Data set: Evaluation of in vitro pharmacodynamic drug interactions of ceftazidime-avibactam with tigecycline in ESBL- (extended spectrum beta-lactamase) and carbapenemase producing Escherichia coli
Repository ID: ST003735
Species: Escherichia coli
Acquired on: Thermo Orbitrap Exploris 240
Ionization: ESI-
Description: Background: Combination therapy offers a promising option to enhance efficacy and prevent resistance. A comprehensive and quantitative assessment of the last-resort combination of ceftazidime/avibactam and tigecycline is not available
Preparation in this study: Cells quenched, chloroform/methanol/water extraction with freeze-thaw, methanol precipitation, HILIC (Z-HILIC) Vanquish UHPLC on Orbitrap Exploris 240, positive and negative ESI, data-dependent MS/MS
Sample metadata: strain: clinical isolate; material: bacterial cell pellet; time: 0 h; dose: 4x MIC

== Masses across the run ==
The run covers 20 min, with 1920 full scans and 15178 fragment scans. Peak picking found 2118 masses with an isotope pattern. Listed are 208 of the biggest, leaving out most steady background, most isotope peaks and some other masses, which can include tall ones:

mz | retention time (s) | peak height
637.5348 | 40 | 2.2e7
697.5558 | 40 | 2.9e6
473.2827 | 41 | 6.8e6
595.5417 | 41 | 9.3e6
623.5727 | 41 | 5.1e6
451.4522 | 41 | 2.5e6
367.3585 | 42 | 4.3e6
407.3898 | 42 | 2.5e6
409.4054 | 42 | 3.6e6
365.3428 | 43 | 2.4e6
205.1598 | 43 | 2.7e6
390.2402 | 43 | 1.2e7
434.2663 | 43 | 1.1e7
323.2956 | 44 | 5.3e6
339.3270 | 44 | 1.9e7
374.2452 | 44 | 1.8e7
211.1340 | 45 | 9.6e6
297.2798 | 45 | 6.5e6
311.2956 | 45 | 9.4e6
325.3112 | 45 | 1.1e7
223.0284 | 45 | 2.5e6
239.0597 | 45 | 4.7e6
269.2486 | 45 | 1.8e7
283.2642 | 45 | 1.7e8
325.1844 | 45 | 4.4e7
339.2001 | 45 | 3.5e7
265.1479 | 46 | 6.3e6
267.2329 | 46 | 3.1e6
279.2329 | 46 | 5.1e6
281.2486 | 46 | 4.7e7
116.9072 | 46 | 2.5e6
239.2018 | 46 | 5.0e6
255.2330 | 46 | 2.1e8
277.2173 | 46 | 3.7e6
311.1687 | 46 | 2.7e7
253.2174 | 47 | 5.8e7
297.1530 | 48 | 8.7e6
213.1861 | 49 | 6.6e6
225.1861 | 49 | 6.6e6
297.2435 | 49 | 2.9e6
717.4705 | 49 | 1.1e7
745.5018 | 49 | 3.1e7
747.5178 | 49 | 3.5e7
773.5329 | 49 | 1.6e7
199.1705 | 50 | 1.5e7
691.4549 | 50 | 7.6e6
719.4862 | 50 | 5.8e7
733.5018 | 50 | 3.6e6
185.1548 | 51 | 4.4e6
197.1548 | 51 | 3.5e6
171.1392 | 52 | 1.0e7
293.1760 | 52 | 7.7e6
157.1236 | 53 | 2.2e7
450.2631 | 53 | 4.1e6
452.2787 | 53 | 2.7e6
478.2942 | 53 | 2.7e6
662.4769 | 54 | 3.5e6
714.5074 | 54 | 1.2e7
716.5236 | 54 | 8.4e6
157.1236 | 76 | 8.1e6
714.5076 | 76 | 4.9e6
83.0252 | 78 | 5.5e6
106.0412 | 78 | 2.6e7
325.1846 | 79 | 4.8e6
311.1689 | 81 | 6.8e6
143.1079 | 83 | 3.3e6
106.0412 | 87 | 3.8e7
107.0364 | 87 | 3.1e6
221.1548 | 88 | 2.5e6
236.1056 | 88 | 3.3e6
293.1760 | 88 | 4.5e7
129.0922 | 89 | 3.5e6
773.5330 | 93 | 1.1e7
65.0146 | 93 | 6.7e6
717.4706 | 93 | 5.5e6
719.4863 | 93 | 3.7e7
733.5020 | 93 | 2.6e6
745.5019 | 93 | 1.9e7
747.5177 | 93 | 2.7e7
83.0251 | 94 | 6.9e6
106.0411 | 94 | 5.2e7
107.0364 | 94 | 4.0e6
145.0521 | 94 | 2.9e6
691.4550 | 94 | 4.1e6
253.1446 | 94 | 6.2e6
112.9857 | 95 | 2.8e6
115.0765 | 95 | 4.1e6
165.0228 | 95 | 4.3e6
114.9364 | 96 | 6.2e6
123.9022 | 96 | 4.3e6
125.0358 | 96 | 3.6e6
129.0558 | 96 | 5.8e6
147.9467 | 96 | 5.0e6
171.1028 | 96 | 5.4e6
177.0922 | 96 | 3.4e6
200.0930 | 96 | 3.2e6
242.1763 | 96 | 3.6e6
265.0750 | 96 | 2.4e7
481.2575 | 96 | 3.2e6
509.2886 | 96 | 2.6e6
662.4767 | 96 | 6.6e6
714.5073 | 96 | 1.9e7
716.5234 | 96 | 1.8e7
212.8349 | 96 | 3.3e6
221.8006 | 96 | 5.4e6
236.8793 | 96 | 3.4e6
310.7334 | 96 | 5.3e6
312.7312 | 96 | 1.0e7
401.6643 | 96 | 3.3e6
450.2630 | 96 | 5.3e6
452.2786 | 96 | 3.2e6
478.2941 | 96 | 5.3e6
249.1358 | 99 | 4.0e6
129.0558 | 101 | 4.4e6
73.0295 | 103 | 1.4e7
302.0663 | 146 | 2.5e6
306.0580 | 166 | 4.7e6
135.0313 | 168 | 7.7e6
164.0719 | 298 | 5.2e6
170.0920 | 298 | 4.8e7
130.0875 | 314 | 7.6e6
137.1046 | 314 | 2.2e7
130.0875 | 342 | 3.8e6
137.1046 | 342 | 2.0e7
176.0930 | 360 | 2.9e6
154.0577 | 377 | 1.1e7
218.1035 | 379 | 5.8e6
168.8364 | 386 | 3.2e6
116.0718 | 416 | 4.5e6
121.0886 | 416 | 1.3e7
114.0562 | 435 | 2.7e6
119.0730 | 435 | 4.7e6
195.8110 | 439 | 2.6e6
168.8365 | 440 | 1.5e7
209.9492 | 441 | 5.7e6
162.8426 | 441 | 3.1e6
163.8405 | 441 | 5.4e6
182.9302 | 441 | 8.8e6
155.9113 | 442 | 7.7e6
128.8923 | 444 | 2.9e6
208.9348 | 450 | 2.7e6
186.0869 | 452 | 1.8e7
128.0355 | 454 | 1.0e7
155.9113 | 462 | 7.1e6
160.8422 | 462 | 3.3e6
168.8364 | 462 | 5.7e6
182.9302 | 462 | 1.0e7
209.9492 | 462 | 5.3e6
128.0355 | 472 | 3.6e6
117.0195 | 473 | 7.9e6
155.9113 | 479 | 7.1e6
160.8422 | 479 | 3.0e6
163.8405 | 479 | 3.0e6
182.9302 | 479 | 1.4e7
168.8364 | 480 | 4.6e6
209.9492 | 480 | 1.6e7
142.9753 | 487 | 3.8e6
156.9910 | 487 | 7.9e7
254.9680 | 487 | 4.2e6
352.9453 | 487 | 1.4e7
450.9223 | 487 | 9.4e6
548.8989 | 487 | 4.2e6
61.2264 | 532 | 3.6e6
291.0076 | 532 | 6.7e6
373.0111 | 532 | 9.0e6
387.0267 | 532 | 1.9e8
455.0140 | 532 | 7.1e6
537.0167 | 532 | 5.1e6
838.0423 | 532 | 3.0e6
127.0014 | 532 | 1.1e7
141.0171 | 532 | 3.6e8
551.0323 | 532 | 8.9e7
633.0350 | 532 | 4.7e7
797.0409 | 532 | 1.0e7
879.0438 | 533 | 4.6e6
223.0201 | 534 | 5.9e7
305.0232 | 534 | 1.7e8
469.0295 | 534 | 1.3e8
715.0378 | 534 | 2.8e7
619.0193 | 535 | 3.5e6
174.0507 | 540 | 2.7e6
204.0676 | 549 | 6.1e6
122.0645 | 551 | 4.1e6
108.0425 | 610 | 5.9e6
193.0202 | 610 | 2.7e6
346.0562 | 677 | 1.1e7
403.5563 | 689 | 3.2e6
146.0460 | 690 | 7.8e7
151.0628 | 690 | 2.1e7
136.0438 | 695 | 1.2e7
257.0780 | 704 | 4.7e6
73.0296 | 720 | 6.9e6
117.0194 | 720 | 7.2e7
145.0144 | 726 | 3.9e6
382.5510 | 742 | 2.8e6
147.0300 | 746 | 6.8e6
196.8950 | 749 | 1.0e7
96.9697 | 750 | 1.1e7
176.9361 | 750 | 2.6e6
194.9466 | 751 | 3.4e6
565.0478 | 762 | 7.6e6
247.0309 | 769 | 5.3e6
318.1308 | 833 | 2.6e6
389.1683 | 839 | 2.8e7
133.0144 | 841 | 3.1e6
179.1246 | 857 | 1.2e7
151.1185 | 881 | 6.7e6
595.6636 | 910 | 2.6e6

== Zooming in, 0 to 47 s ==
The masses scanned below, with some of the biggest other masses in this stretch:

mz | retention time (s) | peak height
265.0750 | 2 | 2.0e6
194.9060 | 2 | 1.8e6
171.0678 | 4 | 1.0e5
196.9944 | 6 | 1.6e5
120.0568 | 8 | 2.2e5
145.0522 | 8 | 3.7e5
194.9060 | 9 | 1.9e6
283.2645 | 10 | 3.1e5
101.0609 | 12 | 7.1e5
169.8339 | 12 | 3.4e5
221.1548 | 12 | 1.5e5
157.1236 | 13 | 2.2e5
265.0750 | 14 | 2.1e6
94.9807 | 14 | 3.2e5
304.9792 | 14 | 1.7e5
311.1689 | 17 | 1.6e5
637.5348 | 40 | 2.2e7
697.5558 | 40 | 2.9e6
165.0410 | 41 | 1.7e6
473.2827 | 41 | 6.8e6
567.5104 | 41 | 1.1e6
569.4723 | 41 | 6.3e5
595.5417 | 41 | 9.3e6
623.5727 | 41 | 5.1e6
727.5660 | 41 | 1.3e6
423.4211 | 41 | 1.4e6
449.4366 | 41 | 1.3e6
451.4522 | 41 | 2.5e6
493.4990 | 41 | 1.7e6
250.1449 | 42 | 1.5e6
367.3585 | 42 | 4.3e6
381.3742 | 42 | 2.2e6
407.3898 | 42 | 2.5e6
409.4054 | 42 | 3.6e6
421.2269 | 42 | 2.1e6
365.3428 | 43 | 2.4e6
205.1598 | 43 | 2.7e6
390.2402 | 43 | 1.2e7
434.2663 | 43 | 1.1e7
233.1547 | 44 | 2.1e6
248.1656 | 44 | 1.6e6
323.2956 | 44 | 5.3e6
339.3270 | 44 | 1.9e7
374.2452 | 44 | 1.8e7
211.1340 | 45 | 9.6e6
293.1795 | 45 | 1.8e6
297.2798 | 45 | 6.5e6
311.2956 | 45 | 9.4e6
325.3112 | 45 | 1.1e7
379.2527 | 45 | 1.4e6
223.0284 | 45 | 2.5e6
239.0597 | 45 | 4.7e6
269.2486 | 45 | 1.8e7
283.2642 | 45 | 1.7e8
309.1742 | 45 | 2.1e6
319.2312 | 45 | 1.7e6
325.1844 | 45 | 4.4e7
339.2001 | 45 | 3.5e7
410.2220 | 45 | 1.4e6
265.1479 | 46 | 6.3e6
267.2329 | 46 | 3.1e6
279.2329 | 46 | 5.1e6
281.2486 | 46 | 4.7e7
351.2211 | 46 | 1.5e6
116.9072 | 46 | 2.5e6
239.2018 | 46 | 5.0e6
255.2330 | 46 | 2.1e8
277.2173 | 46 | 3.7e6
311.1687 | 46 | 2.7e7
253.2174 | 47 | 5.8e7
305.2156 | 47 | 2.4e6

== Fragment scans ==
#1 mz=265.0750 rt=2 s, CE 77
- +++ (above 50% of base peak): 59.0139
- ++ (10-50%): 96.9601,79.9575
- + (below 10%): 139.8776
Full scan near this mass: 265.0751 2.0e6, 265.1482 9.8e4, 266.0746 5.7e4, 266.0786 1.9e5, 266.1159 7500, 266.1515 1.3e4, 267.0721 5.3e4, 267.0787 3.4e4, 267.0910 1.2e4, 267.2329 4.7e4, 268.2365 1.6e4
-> Tentative composition C10H17O6S-. A better scan would help confirm this.
Annotated peaks:
- 96.9601 = HO4S-
- 59.0139 = C2H3O2-

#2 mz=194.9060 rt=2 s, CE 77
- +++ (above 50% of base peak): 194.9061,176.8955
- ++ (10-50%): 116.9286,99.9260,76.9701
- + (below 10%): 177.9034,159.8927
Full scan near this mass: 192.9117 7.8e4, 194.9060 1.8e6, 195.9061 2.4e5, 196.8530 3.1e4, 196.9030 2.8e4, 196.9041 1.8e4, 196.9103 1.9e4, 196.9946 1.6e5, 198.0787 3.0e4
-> Reads as inorganic or metal-containing ion.

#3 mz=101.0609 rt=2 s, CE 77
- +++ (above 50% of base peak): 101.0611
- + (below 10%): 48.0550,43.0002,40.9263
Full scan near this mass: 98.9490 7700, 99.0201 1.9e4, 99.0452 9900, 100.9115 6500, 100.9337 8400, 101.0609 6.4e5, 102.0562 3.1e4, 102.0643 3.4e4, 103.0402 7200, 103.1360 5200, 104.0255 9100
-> Ion formula C5H9O2-; adduct and structure open.

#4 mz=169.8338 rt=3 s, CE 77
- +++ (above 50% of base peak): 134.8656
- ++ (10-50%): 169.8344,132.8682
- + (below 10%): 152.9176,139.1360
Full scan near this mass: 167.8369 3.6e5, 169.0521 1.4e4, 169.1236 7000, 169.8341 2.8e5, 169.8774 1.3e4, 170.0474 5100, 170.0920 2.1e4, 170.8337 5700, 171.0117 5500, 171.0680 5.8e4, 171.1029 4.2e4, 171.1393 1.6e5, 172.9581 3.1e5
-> Reads as inorganic or metal-containing ion.

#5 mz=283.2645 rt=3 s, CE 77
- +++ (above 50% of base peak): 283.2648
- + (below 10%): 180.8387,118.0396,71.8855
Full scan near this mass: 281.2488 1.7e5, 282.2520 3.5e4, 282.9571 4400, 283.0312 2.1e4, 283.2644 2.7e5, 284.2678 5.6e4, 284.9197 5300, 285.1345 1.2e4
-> Ion formula C18H35O2-; adduct and structure open.

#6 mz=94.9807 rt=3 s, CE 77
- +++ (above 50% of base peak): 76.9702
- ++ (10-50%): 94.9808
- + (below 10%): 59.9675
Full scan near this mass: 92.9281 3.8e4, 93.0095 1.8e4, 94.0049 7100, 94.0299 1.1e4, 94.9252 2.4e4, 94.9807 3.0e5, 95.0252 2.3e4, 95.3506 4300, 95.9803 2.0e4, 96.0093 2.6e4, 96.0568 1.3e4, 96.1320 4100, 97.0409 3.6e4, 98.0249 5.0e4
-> Ion CH3O3S-, likely [M-H]- of CH4O3S; structure open. A better scan would help confirm this.
Annotated peaks:
- 94.9808 = CH3O3S- precursor
- 76.9702 = CHO2S- (loss of H2O)
Chance of each structure for CH4O3S [M-H]-:
- Methanesulfonic acid, CS(=O)(=O)O (0.29)
- C=S(=O)(O)O (0.04)
- something else (0.67)

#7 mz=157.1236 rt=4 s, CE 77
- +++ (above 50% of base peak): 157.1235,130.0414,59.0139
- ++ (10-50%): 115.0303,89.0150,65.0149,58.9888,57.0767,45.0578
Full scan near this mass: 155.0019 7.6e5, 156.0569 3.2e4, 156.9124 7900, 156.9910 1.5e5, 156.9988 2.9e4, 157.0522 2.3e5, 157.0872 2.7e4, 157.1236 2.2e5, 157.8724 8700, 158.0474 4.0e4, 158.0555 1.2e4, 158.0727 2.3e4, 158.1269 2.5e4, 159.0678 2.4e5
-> Ion C9H17O2-, likely [M-H]- of C9H18O2; structure open. The spectrum may be mixed.

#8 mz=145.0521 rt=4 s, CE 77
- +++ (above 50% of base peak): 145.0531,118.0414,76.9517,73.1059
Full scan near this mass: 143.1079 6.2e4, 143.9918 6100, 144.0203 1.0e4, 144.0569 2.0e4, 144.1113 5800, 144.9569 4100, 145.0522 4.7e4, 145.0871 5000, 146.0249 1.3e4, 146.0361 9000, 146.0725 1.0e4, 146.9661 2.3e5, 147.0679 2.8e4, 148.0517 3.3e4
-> Ion formula C7H5N4-; adduct and structure open.

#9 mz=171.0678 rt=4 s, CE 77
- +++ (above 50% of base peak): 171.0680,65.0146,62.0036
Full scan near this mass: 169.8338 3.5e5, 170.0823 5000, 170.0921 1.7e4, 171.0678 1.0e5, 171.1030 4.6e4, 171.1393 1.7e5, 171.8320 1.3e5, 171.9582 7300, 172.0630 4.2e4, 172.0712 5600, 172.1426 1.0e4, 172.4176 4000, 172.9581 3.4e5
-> Ion C9H7N4-, likely [M-H]- of C9H8N4; structure open. A better scan would help confirm this. The spectrum may be mixed.
Annotated peaks:
- 171.0680 = C9H7N4- precursor
- 65.0146 = C3HN2-
- 62.0036 = C4N-

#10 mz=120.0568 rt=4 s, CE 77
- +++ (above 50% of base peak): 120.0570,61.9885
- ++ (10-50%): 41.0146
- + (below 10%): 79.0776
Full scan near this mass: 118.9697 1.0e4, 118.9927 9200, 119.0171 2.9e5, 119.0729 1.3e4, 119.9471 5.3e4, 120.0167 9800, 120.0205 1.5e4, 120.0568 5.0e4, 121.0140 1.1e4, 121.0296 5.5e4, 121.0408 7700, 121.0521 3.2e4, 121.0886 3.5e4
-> Ion formula C6H6N3-; adduct and structure open. A better scan would help confirm this. The spectrum may be mixed.

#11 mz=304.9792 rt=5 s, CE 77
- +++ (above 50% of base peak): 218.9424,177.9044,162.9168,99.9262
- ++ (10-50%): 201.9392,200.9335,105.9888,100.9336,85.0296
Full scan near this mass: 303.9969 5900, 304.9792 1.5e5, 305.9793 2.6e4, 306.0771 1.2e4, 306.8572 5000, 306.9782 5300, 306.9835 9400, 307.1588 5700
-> Reads as inorganic or metal-containing ion.

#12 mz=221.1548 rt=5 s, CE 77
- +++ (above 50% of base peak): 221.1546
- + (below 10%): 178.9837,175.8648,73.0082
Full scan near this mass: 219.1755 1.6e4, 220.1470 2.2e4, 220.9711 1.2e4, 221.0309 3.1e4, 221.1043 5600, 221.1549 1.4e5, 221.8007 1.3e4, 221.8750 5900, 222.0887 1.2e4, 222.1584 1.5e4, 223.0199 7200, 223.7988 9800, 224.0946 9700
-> Tentative composition C14H21O2-. Possibly formed in the source.

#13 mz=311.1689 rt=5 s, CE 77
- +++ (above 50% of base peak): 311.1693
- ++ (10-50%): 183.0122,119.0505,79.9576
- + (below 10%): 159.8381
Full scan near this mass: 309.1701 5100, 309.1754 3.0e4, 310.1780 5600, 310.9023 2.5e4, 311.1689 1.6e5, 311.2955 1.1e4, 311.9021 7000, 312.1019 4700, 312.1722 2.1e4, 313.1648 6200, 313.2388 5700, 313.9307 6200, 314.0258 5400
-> Ion C17H27O3S-, likely [M-H]- of C17H28O3S; structure open. Likely class: Benzene and substituted derivatives.
Annotated peaks:
- 311.1693 = C17H27O3S- precursor
- 183.0122 = C8H7O3S-
- 119.0505 = C8H7O-
Chance of each structure for C17H28O3S [M-H]-:
- 4-undecan-3-ylbenzenesulfonic acid, CCCCCCCCC(CC)c1ccc(S(=O)(=O)O)cc1 (0.26)
- 4-undecan-6-ylbenzenesulfonic acid, CCCCCC(CCCCC)c1ccc(S(=O)(=O)O)cc1 (0.09)
- C11-LAS, CCCCCCC(CCCC)c1ccc(S(=O)(=O)O)cc1 (0.07)
- 4-undecan-2-ylbenzenesulfonic acid, CCCCCCCCCC(C)c1ccc(S(=O)(=O)O)cc1 (0.04)
- something else (0.54)

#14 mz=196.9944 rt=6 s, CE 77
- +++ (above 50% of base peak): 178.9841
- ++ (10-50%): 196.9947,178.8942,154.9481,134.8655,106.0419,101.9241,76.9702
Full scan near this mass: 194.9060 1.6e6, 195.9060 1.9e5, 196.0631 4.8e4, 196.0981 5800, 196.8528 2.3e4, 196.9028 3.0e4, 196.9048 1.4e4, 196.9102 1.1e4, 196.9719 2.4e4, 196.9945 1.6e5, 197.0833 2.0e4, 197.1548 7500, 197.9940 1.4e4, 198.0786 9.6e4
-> Reads as inorganic or metal-containing ion.

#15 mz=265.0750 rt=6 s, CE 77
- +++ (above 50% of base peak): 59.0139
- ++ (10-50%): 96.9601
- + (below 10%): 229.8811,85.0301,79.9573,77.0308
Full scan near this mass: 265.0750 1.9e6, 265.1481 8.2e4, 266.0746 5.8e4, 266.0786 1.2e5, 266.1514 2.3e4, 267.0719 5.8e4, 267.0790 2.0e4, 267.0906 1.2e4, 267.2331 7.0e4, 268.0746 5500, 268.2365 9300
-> Tentative composition C10H17O6S-. A better scan would help confirm this.
Annotated peaks:
- 96.9601 = HO4S-
- 85.0301 = C4H5O2-
- 59.0139 = C2H3O2-

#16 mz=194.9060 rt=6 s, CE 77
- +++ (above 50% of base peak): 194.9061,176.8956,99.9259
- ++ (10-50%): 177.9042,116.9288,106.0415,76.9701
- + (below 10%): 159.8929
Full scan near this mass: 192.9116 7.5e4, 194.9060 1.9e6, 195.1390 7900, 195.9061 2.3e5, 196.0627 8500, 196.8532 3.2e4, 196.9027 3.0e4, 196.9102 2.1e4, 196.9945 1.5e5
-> Reads as inorganic or metal-containing ion.

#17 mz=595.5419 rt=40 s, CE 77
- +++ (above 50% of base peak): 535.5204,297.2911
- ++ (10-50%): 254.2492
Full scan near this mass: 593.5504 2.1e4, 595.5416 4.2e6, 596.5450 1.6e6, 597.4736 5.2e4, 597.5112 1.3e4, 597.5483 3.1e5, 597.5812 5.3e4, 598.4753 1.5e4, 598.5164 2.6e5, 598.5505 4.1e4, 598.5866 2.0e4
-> Ion formula C36H71N2O4-; adduct and structure open. Likely class: Fatty Acyls.
Annotated peaks:
- 535.5204 = C34H67N2O2- (loss of C2H4O2)
- 297.2911 = C18H37N2O-
- 254.2492 = C16H32NO-

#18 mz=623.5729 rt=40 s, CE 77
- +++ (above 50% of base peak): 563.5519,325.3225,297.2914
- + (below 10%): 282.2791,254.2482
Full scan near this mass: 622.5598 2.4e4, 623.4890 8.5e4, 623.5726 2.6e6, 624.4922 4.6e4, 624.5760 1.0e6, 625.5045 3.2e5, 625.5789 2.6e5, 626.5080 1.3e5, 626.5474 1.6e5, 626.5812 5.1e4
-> Tentatively N-[2-(hexadecanoylamino)ethyl]octadecanamide, CCCCCCCCCCCCCCCCCC(=O)NCCNC(=O)CCCCCCCCCCCCCCC or a related isomer (C36H72N2O2, [M+CH3COO]-).
Annotated peaks:
- 563.5519 = C36H71N2O2- (loss of C2H4O2)
- 325.3225 = C20H41N2O-
- 297.2914 = C18H37N2O-
- 254.2482 = C16H32NO-
Chance of each structure for C36H72N2O2 [M+CH3COO]-:
- N-[2-(hexadecanoylamino)ethyl]octadecanamide, CCCCCCCCCCCCCCCCCC(=O)NCCNC(=O)CCCCCCCCCCCCCCC (0.46)
- something else (0.54)

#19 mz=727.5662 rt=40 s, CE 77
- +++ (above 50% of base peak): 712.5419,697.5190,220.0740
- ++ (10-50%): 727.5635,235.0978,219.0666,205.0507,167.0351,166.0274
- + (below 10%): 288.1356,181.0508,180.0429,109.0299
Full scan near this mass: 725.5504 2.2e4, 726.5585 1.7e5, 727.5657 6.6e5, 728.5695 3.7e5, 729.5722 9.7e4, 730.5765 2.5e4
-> Tentative composition C49H75O4-.
Annotated peaks:
- 727.5635 = C49H75O4- precursor
- 697.5190 = C47H69O4- (loss of C2H6)
- 235.0978 = C13H15O4-
- 220.0740 = C12H12O4-•
- 219.0666 = C12H11O4-
- 205.0507 = C11H9O4-
- 181.0508 = C9H9O4-
- 167.0351 = C8H7O4-
- 166.0274 = C8H6O4-•
- 109.0299 = C6H5O2-
Chance of each structure for C49H76O4 [M-H]-:
- ubiquinol-8, COc1c(O)c(C)c(CC=C(C)CCC=C(C)CCC=C(C)CCC=C(C)CCC=C(C)CCC=C(C)CCC=C(C)CCC=C(C)C)c(O)c1OC (0.43)
- something else (0.57)

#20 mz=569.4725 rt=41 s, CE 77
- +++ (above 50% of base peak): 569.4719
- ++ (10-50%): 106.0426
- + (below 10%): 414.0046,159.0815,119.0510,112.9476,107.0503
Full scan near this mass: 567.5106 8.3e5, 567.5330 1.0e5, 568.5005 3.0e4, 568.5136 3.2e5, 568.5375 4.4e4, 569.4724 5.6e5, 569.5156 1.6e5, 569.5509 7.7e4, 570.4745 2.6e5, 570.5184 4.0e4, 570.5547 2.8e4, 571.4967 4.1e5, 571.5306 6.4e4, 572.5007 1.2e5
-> Candidate ion formulas, none certain: C41H61O-, score 0.60; C33H65N2O3S-, score 0.39. Top candidate: [M-H]- of C41H62O. If C41H61O-: fragments: 159.0815 C11H11O-, 119.0510 C8H7O-, 107.0503 C7H7O-.

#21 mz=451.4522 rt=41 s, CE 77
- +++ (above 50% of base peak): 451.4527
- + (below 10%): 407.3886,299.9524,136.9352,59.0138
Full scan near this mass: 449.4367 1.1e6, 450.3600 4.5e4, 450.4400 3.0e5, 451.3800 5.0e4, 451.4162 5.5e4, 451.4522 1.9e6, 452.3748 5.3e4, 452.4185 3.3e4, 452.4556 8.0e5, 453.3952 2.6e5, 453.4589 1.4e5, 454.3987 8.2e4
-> Ion formula C30H59O2-; adduct and structure open.
Annotated peaks:
- 451.4527 = C30H59O2- precursor
- 407.3886 = C27H51O2- (loss of C3H8)
- 59.0138 = C2H3O2-

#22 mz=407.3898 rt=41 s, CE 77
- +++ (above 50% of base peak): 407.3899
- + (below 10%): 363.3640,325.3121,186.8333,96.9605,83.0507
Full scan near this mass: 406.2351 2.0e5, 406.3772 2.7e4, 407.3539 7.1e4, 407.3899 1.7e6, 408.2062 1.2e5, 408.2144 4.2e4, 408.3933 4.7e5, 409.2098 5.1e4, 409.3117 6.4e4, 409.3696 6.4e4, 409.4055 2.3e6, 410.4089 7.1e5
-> Elutes with scan 21, whose fragments include this mass, so it may be a piece formed before the scan. Without that clue: Ion formula C27H51O2-; adduct and structure open.
Annotated peaks:
- 407.3899 = C27H51O2- precursor
- 363.3640 = C25H47O- (loss of C2H4O)
- 325.3121 = C21H41O2- (loss of C6H10)
- 83.0507 = C5H7O-
Chance of each structure for C27H52O2 [M-H]-:
- 2,4,6-trimethyltetracos-2-enoic acid, CCCCCCCCCCCCCCCCCCC(C)CC(C)C=C(C)C(=O)O (0.20)
- something else (0.80)

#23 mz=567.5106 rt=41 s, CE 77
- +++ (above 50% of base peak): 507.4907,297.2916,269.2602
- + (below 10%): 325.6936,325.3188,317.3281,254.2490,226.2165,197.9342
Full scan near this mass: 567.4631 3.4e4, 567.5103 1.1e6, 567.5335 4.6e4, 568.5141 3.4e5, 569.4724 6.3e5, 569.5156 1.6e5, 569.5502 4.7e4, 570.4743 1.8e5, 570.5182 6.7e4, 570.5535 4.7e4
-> Ion formula C34H67N2O4-; adduct and structure open. Likely class: Fatty Acyls.
Annotated peaks:
- 507.4907 = C32H63N2O2- (loss of C2H4O2)
- 297.2916 = C18H37N2O-
- 269.2602 = C16H33N2O-
- 254.2490 = C16H32NO-

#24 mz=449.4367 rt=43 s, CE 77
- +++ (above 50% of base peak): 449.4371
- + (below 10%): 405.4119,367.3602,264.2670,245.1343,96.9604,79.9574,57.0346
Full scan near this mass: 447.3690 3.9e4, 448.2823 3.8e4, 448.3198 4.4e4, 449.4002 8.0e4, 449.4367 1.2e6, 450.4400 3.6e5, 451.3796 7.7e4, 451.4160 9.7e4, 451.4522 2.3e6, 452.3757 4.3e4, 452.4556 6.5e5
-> Ion formula C30H57O2-; adduct and structure open. A better scan would help confirm this.

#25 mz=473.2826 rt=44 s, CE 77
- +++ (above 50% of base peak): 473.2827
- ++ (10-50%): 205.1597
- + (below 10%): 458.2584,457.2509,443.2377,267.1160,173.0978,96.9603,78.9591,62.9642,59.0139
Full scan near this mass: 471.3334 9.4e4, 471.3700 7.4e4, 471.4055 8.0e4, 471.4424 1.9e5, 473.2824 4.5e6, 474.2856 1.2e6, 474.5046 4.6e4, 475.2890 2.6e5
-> Ion C28H42O4P-, likely [M-H]- of C28H43O4P; structure open.
Annotated peaks:
- 473.2827 = C28H42O4P- precursor
- 458.2584 = C27H39O4P-•
- 457.2509 = C27H38O4P- (loss of CH4)
- 267.1160 = C14H20O3P-
- 205.1597 = C14H21O-
- 173.0978 = C12H13O-
- 78.9591 = O3P-
Chance of each structure for C28H43O4P [M-H]-:
- bis(2,4-ditert-butylphenyl) hydrogen phosphate, CC(C)(C)c1ccc(OP(=O)(O)Oc2ccc(C(C)(C)C)cc2C(C)(C)C)c(C(C)(C)C)c1 (0.46)
- bis(3,5-ditert-butyl-4-hydroxyphenyl)phosphinic acid, CC(C)(C)c1cc(P(=O)(O)c2cc(C(C)(C)C)c(O)c(C(C)(C)C)c2)cc(C(C)(C)C)c1O (0.09)
- CC(C)(C)CC(C)(C)c1ccc(OP(=O)(O)Oc2ccc(C(C)(C)CC(C)(C)C)cc2)cc1 (0.06)
- bis(3,5-ditert-butylphenyl) hydrogen phosphate, CC(C)(C)c1cc(OP(=O)(O)Oc2cc(C(C)(C)C)cc(C(C)(C)C)c2)cc(C(C)(C)C)c1 (0.03)
- something else (0.36)

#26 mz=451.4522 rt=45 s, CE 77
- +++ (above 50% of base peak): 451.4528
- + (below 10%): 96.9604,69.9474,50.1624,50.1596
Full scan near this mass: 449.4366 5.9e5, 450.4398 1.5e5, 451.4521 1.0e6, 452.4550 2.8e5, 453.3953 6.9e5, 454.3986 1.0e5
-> Tentative composition C30H59O2-. A better scan would help confirm this.

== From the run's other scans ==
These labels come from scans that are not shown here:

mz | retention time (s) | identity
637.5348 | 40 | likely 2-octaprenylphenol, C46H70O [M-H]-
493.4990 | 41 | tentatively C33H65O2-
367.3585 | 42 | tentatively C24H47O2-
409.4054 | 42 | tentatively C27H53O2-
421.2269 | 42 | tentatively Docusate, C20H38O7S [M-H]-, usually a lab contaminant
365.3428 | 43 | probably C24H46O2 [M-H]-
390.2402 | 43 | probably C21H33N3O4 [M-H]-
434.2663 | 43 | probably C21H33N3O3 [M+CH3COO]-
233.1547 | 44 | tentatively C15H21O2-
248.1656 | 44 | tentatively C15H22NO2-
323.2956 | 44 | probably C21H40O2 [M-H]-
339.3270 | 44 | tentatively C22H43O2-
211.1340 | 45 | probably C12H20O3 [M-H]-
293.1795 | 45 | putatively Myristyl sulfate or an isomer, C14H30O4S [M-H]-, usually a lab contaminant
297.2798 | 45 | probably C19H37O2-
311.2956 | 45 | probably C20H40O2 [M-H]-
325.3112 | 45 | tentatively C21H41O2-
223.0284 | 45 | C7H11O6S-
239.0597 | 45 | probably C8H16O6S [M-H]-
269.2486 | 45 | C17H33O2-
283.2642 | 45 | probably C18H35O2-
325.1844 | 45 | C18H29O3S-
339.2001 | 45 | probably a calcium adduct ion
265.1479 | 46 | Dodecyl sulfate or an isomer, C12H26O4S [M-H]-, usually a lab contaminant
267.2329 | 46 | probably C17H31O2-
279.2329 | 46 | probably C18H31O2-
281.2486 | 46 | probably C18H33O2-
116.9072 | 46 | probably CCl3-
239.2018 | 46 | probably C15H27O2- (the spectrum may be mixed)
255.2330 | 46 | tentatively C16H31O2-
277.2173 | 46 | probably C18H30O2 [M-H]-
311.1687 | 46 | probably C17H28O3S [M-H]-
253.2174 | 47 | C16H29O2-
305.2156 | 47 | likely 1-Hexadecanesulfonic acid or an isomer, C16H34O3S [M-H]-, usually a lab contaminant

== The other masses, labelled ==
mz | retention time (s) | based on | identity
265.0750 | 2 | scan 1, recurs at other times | tentatively C10H17O6S- (perhaps background, or a peak's tail)
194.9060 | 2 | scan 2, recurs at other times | probably an inorganic or metal-containing ion (perhaps background, or a peak's tail)
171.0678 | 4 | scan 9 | probably C9H8N4 [M-H]- (the spectrum may be mixed)
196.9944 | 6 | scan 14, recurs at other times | probably an inorganic or metal-containing ion (perhaps background, or a peak's tail)
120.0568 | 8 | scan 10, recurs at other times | probably C6H6N3- (the spectrum may be mixed) (perhaps background, or a peak's tail)
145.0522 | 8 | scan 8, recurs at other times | probably C7H5N4- (perhaps background, or a peak's tail)
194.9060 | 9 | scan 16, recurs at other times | probably an inorganic or metal-containing ion (perhaps background, or a peak's tail)
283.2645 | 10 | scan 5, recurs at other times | probably C18H35O2- (perhaps background, or a peak's tail)
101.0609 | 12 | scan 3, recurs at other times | probably C5H9O2- (perhaps background, or a peak's tail)
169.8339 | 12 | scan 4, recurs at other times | probably an inorganic or metal-containing ion (perhaps background, or a peak's tail)
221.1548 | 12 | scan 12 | tentatively C14H21O2-
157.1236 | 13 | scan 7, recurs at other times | probably C9H18O2 [M-H]- (the spectrum may be mixed) (perhaps background, or a peak's tail)
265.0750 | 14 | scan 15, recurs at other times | tentatively C10H17O6S- (perhaps background, or a peak's tail)
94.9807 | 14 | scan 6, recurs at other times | probably CH4O3S [M-H]- (perhaps background, or a peak's tail)
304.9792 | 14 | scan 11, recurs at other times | probably an inorganic or metal-containing ion (perhaps background, or a peak's tail)
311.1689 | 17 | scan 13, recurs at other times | probably C17H28O3S [M-H]- (perhaps background, or a peak's tail)
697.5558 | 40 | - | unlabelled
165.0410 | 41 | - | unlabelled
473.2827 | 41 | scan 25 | probably C28H43O4P [M-H]-
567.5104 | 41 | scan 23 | C34H67N2O4-
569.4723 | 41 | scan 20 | unlabelled
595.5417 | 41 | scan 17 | C36H71N2O4-
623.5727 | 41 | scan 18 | tentatively N-[2-(hexadecanoylamino)ethyl]octadecanamide or an isomer, C36H72N2O2 [M+CH3COO]-, usually a lab contaminant
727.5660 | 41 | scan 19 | tentatively C49H75O4-
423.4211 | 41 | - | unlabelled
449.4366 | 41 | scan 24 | probably C30H57O2-
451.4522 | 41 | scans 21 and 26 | C30H59O2-
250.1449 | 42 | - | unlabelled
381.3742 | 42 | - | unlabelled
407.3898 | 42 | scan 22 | C27H51O2-
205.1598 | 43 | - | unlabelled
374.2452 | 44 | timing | probably [M-H]- of the molecule that gives 434.2663 (C21H33N3O3)
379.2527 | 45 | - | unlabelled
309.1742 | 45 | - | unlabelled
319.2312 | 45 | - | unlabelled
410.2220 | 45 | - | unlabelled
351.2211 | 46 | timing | probably [M+HCOO]- of the molecule that gives 305.2156 (likely 1-Hexadecanesulfonic acid or an isomer), usually a lab contaminant

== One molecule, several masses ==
- At 43 s, 2 masses probably come from one molecule, C21H33N3O3: 434.2663 [M+CH3COO]- and 374.2452 [M-H]-.
- At 47 s, 2 masses probably come from one molecule, likely 1-Hexadecanesulfonic acid or an isomer (C16H34O3S), usually a lab contaminant: 305.2156 [M-H]- and 351.2211 [M+HCOO]-.